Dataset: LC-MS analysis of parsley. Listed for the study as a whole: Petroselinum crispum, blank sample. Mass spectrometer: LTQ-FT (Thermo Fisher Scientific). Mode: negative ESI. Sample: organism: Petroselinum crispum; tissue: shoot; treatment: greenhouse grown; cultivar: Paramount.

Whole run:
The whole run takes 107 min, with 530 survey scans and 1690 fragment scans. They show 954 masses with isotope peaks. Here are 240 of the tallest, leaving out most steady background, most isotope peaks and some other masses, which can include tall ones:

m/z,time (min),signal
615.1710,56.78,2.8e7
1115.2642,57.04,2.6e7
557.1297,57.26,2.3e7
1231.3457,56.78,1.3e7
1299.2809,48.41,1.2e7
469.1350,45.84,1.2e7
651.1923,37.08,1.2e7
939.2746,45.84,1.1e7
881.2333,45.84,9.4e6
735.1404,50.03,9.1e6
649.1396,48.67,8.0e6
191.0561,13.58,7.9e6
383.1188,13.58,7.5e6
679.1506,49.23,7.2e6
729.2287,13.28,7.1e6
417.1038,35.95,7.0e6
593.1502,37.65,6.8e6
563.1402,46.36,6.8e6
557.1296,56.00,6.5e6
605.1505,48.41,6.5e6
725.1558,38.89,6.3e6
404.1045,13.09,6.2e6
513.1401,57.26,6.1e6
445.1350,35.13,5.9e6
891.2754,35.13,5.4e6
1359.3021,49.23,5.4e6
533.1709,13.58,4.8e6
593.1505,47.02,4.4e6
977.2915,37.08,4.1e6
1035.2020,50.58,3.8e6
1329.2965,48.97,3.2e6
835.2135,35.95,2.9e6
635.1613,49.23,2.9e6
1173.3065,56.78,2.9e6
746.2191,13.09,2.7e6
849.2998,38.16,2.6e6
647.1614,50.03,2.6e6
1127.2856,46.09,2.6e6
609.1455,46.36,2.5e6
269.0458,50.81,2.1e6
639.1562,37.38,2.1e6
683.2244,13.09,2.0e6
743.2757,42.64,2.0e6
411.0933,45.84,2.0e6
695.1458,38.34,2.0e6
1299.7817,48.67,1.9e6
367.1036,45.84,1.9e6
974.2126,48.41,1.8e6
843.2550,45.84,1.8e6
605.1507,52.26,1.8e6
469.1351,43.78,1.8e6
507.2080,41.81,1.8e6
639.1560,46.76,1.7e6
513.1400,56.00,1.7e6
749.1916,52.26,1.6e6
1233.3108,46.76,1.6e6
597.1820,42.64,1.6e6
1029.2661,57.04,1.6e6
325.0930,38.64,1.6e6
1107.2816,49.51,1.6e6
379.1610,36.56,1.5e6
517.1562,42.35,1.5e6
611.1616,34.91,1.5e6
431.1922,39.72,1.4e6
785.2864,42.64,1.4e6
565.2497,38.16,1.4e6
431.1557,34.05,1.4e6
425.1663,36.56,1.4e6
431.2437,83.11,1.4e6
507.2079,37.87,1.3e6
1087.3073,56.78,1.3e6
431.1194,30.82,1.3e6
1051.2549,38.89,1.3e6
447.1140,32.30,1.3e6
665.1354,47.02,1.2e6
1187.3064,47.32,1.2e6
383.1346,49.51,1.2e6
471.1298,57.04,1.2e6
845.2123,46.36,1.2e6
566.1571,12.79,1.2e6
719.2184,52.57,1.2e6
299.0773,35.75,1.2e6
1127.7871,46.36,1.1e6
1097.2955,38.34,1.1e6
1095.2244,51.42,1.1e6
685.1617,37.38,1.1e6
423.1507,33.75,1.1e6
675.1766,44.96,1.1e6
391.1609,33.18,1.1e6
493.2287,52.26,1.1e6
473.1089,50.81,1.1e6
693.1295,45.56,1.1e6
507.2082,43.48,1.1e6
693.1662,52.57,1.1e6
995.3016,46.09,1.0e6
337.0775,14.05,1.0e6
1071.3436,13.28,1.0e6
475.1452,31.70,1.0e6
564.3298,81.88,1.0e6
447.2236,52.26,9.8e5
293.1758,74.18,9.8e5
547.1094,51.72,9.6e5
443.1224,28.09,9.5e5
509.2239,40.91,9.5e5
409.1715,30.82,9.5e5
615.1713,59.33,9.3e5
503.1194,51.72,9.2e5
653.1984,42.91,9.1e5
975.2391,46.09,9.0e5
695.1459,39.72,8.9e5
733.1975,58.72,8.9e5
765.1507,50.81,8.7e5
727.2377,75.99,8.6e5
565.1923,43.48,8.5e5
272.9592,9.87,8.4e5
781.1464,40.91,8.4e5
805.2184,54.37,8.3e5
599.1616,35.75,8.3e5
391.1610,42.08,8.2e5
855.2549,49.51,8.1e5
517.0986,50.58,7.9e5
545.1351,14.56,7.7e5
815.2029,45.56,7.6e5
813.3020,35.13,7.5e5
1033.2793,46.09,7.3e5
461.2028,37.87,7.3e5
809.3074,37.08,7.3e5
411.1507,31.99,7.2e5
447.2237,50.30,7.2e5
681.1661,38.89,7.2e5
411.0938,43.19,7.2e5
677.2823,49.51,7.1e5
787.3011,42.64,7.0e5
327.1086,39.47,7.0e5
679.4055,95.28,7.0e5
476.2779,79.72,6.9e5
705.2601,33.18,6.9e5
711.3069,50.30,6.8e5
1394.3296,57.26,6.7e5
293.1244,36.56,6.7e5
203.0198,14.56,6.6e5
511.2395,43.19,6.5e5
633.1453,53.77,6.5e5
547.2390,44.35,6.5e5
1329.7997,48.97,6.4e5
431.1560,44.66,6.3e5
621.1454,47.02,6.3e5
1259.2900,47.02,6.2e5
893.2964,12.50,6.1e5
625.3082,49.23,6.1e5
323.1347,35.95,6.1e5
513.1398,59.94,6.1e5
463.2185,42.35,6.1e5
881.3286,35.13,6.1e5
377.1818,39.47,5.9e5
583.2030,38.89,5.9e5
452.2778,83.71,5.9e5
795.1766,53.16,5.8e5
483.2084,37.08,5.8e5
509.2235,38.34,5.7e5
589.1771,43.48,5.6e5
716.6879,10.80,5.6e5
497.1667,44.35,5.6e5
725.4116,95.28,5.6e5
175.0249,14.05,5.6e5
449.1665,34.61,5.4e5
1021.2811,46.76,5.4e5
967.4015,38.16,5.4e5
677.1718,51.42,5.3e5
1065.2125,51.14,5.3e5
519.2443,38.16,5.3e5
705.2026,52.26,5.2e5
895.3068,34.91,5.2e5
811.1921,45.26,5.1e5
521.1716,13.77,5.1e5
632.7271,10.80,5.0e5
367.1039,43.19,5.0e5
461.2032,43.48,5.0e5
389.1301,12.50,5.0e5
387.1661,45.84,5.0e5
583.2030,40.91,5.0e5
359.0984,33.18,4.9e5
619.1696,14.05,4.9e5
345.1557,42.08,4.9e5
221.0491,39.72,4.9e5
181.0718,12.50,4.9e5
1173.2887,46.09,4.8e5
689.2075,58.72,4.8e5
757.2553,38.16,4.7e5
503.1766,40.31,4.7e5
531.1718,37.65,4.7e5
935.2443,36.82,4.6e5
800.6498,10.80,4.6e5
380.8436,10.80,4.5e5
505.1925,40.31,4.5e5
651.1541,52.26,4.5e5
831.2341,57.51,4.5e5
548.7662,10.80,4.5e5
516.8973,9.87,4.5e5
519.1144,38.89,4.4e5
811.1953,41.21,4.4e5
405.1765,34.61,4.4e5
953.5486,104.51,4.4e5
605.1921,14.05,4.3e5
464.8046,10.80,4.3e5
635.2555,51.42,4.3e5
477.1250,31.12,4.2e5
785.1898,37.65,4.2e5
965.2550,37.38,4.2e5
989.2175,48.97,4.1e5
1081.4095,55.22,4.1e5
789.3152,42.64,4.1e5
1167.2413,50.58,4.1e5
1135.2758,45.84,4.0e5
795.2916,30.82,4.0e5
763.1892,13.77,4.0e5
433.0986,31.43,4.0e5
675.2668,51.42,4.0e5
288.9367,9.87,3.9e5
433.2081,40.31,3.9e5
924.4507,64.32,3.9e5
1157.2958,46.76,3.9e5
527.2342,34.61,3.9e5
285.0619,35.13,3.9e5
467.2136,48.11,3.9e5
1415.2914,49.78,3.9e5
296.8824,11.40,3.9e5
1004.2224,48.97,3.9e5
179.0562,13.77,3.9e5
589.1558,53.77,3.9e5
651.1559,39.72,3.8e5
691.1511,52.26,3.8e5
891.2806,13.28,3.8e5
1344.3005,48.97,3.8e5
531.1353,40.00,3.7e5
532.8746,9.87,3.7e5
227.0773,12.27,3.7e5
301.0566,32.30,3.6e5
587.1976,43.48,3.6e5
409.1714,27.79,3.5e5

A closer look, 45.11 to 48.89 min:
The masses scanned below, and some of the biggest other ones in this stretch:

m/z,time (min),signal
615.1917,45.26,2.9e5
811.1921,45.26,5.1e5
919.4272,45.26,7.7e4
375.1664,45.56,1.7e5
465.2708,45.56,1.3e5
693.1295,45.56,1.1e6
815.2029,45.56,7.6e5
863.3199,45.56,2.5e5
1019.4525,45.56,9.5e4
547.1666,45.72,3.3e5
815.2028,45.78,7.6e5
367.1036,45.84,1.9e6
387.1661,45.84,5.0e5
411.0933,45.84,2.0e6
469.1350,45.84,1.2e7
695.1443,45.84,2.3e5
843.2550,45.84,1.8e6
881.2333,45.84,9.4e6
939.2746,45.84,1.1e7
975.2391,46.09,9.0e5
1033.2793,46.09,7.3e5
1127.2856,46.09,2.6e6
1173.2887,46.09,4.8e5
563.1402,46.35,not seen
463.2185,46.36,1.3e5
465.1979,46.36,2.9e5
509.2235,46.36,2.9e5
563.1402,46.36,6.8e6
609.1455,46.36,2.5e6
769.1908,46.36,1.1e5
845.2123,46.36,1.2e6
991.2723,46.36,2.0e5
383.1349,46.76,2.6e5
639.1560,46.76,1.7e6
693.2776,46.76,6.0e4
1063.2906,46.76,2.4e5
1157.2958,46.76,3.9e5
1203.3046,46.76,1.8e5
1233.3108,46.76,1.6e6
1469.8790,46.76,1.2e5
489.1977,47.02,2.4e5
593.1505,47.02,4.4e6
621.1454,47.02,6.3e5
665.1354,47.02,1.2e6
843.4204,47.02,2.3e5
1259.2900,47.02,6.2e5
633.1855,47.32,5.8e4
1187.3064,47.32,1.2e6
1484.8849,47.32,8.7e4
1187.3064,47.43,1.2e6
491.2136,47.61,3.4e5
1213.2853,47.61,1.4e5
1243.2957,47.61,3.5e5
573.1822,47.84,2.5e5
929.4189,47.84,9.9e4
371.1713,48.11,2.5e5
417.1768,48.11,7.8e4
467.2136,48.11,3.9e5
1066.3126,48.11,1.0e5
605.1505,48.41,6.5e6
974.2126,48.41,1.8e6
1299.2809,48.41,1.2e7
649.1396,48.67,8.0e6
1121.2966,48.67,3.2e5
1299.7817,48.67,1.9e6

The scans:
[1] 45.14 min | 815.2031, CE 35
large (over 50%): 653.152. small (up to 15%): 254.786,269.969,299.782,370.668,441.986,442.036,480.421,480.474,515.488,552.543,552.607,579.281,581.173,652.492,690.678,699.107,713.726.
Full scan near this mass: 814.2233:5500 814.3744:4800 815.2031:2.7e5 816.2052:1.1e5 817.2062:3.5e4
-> Ion C38H39O20-, likely [M-H]- of C38H40O20; structure open. Estimated probability 0.75.
Fragment ions:
  m/z 653.152 C32H29O15-

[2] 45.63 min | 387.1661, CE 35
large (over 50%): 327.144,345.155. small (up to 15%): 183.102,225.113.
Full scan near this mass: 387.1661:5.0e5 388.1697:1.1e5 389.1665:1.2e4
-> Ion formula probably C18H27O9-. Estimated probability 0.57.
Fragment ions:
  m/z 225.113 C12H17O4-
  m/z 327.144 C16H23O7- loss of C2H4O2
  m/z 345.155 C16H25O8- loss of C2H2O

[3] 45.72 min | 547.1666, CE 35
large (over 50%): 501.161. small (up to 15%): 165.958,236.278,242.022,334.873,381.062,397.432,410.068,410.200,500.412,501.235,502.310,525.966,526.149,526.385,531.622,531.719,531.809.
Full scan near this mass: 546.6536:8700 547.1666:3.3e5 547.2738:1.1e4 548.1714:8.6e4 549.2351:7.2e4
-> Ion formula probably C23H31O15-. Estimated probability 0.89.
Fragment ions:
  m/z 501.161 C22H29O13- loss of CH2O2

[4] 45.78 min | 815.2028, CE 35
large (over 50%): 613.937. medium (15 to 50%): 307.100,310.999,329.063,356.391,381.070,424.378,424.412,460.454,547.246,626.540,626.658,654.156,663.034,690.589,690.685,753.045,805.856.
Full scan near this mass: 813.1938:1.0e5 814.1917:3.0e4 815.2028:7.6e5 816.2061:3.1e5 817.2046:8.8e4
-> Ion formula probably C38H39O20-. Some main peaks are unassigned, so the spectrum may be mixed.

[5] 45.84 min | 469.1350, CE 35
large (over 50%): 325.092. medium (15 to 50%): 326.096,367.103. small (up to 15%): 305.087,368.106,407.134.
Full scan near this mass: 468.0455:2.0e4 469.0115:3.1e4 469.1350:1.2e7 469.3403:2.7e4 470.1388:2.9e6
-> Ion C21H25O12-, likely [M-H]- of C21H26O12; structure open. Estimated probability 0.99.
Fragment ions:
  m/z 325.092 C15H17O8-
  m/z 367.103 C17H19O9-
  m/z 407.134 C20H23O9- loss of CH2O3

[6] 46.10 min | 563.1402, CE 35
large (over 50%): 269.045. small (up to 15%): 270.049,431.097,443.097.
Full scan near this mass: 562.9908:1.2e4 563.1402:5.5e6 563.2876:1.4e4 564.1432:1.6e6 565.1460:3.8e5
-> Neutral formula C26H28O14 ([M-H]-); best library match Apiin, SMILES O=c1cc(-c2ccc(O)cc2)oc2cc(OC3OC(CO)C(O)C(O)C3OC3OCC(O)(CO)C3O)cc(O)c12. The isomer Ambocin (O=c1c(-c2ccc(O)cc2)coc2cc(OC3OC(COC4OCC(O)(CO)C4O)C(O)C(O)C3O)cc(O)c12) fits about as well.
Fragment ions:
  m/z 269.045 C15H9O5-
  m/z 431.097 C21H19O10-
  m/z 443.097 C22H19O10-

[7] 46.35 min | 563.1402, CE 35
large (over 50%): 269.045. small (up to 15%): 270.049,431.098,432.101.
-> Ion C26H27O14-, likely [M-H]- of C26H28O14; structure open. Estimated probability 0.89.
Fragment ions:
  m/z 269.045 C15H9O5-
  m/z 431.098 C21H19O10-
Structure candidates for C26H28O14 [M-H]-, most likely first:
  lucidin 3-O-beta-primveroside, O=C1c2ccccc2C(=O)c2c1cc(OC1OC(COC3OCC(O)C(O)C3O)C(O)C(O)C1O)c(CO)c2O 0.11
  Apiin, O=c1cc(-c2ccc(O)cc2)oc2cc(OC3OC(CO)C(O)C(O)C3OC3OCC(O)(CO)C3O)cc(O)c12 0.10
  O=c1c(-c2ccc(O)cc2)coc2cc(OC3OC(COC4OCC(O)C(O)C4O)C(O)C(O)C3O)cc(O)c12 0.05
  O=c1cc(-c2ccc(O)cc2)oc2cc(OC3OC(CO)C(OC4OCC(O)(CO)C4O)C(O)C3O)cc(O)c12 0.04
  not listed 0.70

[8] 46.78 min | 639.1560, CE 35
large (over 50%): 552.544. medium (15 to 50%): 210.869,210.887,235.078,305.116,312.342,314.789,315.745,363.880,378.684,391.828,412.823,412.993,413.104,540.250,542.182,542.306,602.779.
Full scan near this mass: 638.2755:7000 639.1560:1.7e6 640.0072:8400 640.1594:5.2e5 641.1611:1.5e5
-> Ion formula probably C28H31O17-. Some main peaks are unassigned, so the spectrum may be mixed.

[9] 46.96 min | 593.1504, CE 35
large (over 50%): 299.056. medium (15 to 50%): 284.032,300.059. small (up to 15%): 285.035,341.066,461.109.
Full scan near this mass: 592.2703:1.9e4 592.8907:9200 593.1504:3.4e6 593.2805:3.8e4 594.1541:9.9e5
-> Likely 3'-Methoxyapiin, COc1cc(-c2cc(=O)c3c(O)cc(OC4OC(CO)C(O)C(O)C4OC4OCC(O)(CO)C4O)cc3o2)ccc1O or a close isomer (C27H30O15, [M-H]-). Estimated probability 0.76.
Fragment ions:
  m/z 284.032 C15H8O6-•
  m/z 299.056 C16H11O6-

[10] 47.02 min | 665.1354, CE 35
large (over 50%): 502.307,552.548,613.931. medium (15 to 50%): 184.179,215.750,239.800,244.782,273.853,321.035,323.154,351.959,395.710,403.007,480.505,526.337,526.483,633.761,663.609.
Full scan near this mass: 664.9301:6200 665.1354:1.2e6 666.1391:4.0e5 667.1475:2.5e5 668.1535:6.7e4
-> Ion formula probably C29H29O18-. This scan alone may not settle the call. Some main peaks are unassigned, so the spectrum may be mixed.

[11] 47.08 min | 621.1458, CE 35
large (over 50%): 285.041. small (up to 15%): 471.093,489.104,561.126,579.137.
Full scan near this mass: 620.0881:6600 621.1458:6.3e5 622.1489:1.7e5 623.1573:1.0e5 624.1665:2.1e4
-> Ion C28H29O16-, likely [M-H]- of C28H30O16; structure open. Estimated probability 0.99.
Fragment ions:
  m/z 285.041 C15H9O6-
  m/z 471.093 C23H19O11-
  m/z 489.104 C23H21O12-
  m/z 561.126 C26H25O14- loss of C2H4O2
  m/z 579.137 C26H27O15- loss of C2H2O

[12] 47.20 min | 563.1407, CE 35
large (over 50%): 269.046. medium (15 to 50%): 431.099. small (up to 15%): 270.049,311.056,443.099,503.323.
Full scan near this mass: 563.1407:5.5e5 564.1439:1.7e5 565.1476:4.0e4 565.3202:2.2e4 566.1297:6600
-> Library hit: Apiin; C26H28O14; [M-H]-; O=c1cc(-c2ccc(O)cc2)oc2cc(OC3OC(CO)C(O)C(O)C3OC3OCC(O)(CO)C3O)cc(O)c12. A positional isomer or stereoisomer could give the same spectrum. Compound class: Phenylpropanoids and polyketides > Flavonoids.
Fragment ions:
  m/z 269.046 C15H9O5-
  m/z 311.056 C17H11O6-
  m/z 431.099 C21H19O10-
  m/z 443.099 C22H19O10-

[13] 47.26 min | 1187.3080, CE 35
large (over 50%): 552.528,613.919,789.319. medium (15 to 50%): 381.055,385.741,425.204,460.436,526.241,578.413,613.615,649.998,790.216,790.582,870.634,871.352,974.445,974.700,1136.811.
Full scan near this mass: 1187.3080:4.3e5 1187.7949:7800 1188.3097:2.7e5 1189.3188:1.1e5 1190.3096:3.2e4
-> Ion formula probably C54H59O30-. Some main peaks are unassigned, so the spectrum may be mixed.

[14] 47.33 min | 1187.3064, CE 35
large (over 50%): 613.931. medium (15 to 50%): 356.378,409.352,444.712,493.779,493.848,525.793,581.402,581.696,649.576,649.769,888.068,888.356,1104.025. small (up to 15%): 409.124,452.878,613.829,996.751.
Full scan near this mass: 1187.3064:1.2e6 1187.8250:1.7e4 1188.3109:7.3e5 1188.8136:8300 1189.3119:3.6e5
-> Ion formula probably C54H59O30-. This scan alone may not settle the call. Some main peaks are unassigned, so the spectrum may be mixed.

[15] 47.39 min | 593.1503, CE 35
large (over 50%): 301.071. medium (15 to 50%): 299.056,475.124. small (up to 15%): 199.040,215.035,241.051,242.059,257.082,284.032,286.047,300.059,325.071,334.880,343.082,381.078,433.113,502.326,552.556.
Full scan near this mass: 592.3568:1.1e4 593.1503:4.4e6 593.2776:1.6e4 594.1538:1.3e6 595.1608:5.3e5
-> Ion C27H29O15-, likely [M-H]- of C27H30O15; structure open. Estimated probability 0.86.
Fragment ions:
  m/z 199.040 C12H7O3-
  m/z 215.035 C12H7O4-
  m/z 241.051 C14H9O4-
  m/z 257.082 C15H13O4-
  m/z 299.056 C16H11O6-
  m/z 301.071 C16H13O6-
  m/z 325.071 C18H13O6-
  m/z 343.082 C18H15O7-
  m/z 433.113 C21H21O10-
  m/z 475.124 C23H23O11-

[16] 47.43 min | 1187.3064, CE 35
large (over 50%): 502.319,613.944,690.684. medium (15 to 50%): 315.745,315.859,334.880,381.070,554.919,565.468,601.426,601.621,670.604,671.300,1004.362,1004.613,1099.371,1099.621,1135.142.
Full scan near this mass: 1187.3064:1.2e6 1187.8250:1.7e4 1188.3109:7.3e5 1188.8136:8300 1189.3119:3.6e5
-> Composition C54H59O30-; not identified further. This ion alone may not settle the call. Some main peaks are unassigned, so the spectrum may be mixed.

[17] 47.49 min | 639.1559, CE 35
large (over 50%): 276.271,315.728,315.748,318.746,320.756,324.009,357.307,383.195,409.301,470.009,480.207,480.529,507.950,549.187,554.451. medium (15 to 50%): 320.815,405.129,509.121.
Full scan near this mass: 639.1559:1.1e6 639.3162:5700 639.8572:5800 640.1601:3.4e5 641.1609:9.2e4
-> Composition C28H31O17-; not identified further. This scan alone may not settle the call. Some main peaks are unassigned, so the spectrum may be mixed.

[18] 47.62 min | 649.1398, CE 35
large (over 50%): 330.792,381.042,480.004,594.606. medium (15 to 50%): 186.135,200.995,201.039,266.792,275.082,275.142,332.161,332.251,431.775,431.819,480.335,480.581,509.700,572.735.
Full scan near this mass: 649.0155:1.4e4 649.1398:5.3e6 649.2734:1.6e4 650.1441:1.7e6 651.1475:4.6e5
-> Ion formula probably C29H29O17-. This scan alone may not settle the call. Some main peaks are unassigned, so the spectrum may be mixed.

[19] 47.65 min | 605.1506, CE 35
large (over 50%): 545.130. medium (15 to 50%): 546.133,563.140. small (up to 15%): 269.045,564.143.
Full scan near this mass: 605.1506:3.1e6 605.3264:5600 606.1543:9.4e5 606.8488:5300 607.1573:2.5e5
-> Composition C28H29O15-; not identified further. Estimated probability 0.99. Likely class: Flavonoids.
Fragment ions:
  m/z 269.045 C15H9O5-
  m/z 545.130 C26H25O13- loss of C2H4O2
  m/z 563.140 C26H27O14- loss of C2H2O

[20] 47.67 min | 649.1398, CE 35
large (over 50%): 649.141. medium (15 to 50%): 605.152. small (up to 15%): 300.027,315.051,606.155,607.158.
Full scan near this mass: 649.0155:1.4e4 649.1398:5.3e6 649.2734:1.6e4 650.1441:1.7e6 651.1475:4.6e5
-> Ion formula probably C29H29O17-. Estimated probability 0.71.
Fragment ions:
  m/z 315.051 C16H11O7-
  m/z 605.152 C28H29O15- loss of CO2
  m/z 649.141 precursor
Structure candidates for C29H30O17 [M-H]-, most likely first:
  Malonylapiin, O=C(O)CC(=O)OCC1OC(Oc2cc(O)c3c(=O)cc(-c4ccc(O)cc4)oc3c2)C(OC2OCC(O)(CO)C2O)C(O)C1O 0.08
  Apigenin 7-O-(6''-malonyl-apiosyl-glucoside), O=C(O)CC(=O)OCC1OC(OCC2OC(Oc3cc(O)c4c(=O)cc(-c5ccc(O)cc5)oc4c3)C(O)C(O)C2O)C(O)C1O 0.04
  not listed 0.88

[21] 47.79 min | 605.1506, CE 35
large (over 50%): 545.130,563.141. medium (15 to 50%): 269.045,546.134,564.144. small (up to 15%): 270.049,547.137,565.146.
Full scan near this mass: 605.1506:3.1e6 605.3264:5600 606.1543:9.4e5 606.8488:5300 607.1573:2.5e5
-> Ion formula probably C28H29O15-. This scan alone may not settle the call. Estimated probability 0.77.
Fragment ions:
  m/z 269.045 C15H9O5-
  m/z 545.130 C26H25O13- loss of C2H4O2
  m/z 563.141 C26H27O14- loss of C2H2O

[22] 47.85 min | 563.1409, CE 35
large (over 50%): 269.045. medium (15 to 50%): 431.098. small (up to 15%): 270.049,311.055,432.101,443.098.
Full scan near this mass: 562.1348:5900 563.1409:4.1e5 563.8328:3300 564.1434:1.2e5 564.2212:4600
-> [M-H]-, C26H28O14, O=c1cc(-c2ccc(O)cc2)oc2cc(OC3OC(CO)C(O)C(O)C3OC3OCC(O)(CO)C3O)cc(O)c12, Apiin [level 2] Alternative with the same formula: Ambocin (O=c1c(-c2ccc(O)cc2)coc2cc(OC3OC(COC4OCC(O)(CO)C4O)C(O)C(O)C3O)cc(O)c12). Class: Phenylpropanoids and polyketides / Flavonoids.
Fragment ions:
  m/z 269.045 C15H9O5-
  m/z 311.055 C17H11O6-
  m/z 431.098 C21H19O10-
  m/z 443.098 C22H19O10-

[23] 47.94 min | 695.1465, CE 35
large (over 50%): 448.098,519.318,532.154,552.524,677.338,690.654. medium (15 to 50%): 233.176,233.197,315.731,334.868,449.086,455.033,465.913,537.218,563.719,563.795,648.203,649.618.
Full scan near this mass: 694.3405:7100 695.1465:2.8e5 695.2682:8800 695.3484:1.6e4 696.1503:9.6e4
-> Ion formula probably C30H31O19-. Some main peaks are unassigned, so the spectrum may be mixed.

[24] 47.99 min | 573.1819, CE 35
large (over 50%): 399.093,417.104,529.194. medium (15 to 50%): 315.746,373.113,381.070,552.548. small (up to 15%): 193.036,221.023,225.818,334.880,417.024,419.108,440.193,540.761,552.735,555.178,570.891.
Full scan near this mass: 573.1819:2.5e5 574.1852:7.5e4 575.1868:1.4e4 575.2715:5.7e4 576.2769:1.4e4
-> Ion formula probably C25H33O15-. Estimated probability 0.54.
Fragment ions:
  m/z 193.036 C6H9O7-
  m/z 373.113 C16H21O10-
  m/z 399.093 C17H19O11-
  m/z 417.104 C17H21O12-
  m/z 529.194 C24H33O13- loss of CO2

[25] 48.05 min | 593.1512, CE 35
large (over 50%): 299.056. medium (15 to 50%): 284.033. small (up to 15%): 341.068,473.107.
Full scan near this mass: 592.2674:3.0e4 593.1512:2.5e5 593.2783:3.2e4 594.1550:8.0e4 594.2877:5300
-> Composition C27H29O15-; not identified further. Estimated probability 0.99.
Fragment ions:
  m/z 284.033 C15H8O6-•
  m/z 299.056 C16H11O6-
  m/z 341.068 C18H13O7-

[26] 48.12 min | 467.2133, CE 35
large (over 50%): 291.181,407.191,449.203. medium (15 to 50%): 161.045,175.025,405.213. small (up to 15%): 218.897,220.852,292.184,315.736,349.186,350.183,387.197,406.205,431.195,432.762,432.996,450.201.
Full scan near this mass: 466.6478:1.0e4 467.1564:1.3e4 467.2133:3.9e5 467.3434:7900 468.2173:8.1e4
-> Composition C20H35O12-; not identified further. Estimated probability 1.00.
Fragment ions:
  m/z 161.045 C6H9O5-
  m/z 175.025 C6H7O6-
  m/z 291.181 C14H27O6-
  m/z 349.186 C16H29O8-
  m/z 405.213 C19H33O9- loss of CH2O3
  m/z 407.191 C18H31O10- loss of C2H4O2
  m/z 449.203 C20H33O11- loss of H2O

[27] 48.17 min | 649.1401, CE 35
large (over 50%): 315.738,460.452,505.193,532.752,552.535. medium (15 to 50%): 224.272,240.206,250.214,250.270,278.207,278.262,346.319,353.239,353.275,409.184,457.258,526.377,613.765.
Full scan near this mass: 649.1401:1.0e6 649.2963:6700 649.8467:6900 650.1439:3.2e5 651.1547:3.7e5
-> Ion formula probably C29H29O17-. This scan alone may not settle the call. Some main peaks are unassigned, so the spectrum may be mixed.

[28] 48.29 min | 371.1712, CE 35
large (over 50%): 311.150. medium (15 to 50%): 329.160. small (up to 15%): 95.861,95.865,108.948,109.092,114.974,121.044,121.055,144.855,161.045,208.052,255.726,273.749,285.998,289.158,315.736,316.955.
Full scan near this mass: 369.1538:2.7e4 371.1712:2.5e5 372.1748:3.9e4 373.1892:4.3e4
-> Ranked ion formulas (unconfirmed): C18H27O8- 0.50. If right, neutral C18H28O8, [M-H]-. Under C18H27O8-: assigned ions: 329.160 C16H25O7-, 311.150 C16H23O6-, 161.045 C6H9O5-. Neutral losses: C2H2O to 329.160, C2H4O2 to 311.150.

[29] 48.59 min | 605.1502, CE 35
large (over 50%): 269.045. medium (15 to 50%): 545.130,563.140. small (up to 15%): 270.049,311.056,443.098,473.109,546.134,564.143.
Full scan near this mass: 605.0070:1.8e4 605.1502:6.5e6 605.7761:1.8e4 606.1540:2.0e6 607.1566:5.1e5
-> Composition C28H29O15-; not identified further. Estimated probability 1.00.
Fragment ions:
  m/z 269.045 C15H9O5-
  m/z 473.109 C23H21O11-
  m/z 545.130 C26H25O13- loss of C2H4O2
  m/z 563.140 C26H27O14- loss of C2H2O

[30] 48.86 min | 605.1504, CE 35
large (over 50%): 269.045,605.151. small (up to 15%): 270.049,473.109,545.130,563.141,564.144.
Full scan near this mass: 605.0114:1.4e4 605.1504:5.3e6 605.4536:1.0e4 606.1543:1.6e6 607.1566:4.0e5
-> Ion C28H29O15-, likely [M-H]- of C28H30O15; structure open. Estimated probability 0.98.
Fragment ions:
  m/z 269.045 C15H9O5-
  m/z 473.109 C23H21O11-
  m/z 563.141 C26H27O14- loss of C2H2O
  m/z 605.151 precursor
Structure candidates for C28H30O15 [M-H]-, most likely first:
  6''-Acetylapiin, CC(=O)OCC1OC(Oc2cc(O)c3c(=O)cc(-c4ccc(O)cc4)oc3c2)C(OC2OCC(O)(CO)C2O)C(O)C1O 0.15
  not listed 0.85

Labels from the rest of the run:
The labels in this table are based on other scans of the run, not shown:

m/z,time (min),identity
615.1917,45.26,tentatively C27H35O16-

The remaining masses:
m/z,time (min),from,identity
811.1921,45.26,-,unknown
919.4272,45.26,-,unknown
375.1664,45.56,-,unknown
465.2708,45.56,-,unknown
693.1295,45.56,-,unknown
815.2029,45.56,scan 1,probably C38H40O20 [M-H]-
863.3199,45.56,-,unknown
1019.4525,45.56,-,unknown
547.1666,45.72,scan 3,tentatively C23H31O15-
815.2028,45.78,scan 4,tentatively C38H39O20- (the spectrum may be mixed)
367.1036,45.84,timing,probably an in-source fragment of the molecule that gives 469.1350 (C21H26O12)
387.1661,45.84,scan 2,tentatively C18H27O9-
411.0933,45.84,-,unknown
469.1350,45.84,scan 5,probably C21H26O12 [M-H]-
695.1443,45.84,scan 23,tentatively C30H31O19- (the spectrum may be mixed)
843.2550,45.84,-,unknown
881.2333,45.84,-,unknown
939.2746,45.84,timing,probably [2M-H]- of the molecule that gives 469.1350 (C21H26O12)
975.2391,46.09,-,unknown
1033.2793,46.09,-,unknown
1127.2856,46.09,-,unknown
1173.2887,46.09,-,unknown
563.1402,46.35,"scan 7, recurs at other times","probably C26H28O14 [M-H]- (not in the survey scan, so doubtful) (perhaps background, or a peak's tail)"
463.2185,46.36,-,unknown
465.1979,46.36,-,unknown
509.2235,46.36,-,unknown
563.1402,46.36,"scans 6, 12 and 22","putatively Apiin or an isomer, C26H28O14 [M-H]-"
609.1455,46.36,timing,probably [M+HCOO]- of the molecule that gives 563.1402 (putatively Apiin or an isomer)
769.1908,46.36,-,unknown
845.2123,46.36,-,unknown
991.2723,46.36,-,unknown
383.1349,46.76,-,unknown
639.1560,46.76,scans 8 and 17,tentatively C28H31O17- (the spectrum may be mixed)
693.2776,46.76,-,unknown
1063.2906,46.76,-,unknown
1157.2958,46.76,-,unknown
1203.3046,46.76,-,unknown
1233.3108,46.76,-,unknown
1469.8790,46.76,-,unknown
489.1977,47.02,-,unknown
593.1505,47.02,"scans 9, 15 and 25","likely 3'-Methoxyapiin or an isomer, C27H30O15 [M-H]-"
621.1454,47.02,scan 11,probably C28H30O16 [M-H]-
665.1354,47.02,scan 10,tentatively C29H29O18- (the spectrum may be mixed)
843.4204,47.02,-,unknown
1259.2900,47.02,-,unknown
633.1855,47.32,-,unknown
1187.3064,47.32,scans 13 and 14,tentatively C54H59O30- (the spectrum may be mixed)
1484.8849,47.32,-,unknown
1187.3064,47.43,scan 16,probably C54H59O30- (the spectrum may be mixed)
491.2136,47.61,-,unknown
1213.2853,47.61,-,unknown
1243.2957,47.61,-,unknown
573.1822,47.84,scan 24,tentatively C25H33O15-
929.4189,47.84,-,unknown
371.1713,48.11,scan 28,unknown
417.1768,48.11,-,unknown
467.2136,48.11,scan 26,C20H35O12-
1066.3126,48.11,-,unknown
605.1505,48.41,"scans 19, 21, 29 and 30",probably C28H30O15 [M-H]-
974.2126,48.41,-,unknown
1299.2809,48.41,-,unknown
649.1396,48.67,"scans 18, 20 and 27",tentatively C29H29O17- (the spectrum may be mixed)
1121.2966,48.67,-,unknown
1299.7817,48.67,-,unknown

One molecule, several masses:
- At 45.84 min, 3 masses probably come from one molecule, C21H26O12: 469.1350 [M-H]-, 939.2746 [2M-H]- and 367.1036 fragment.
- At 46.36 min, 2 masses probably come from one molecule, putatively Apiin or an isomer (C26H28O14): 563.1402 [M-H]- and 609.1455 [M+HCOO]-.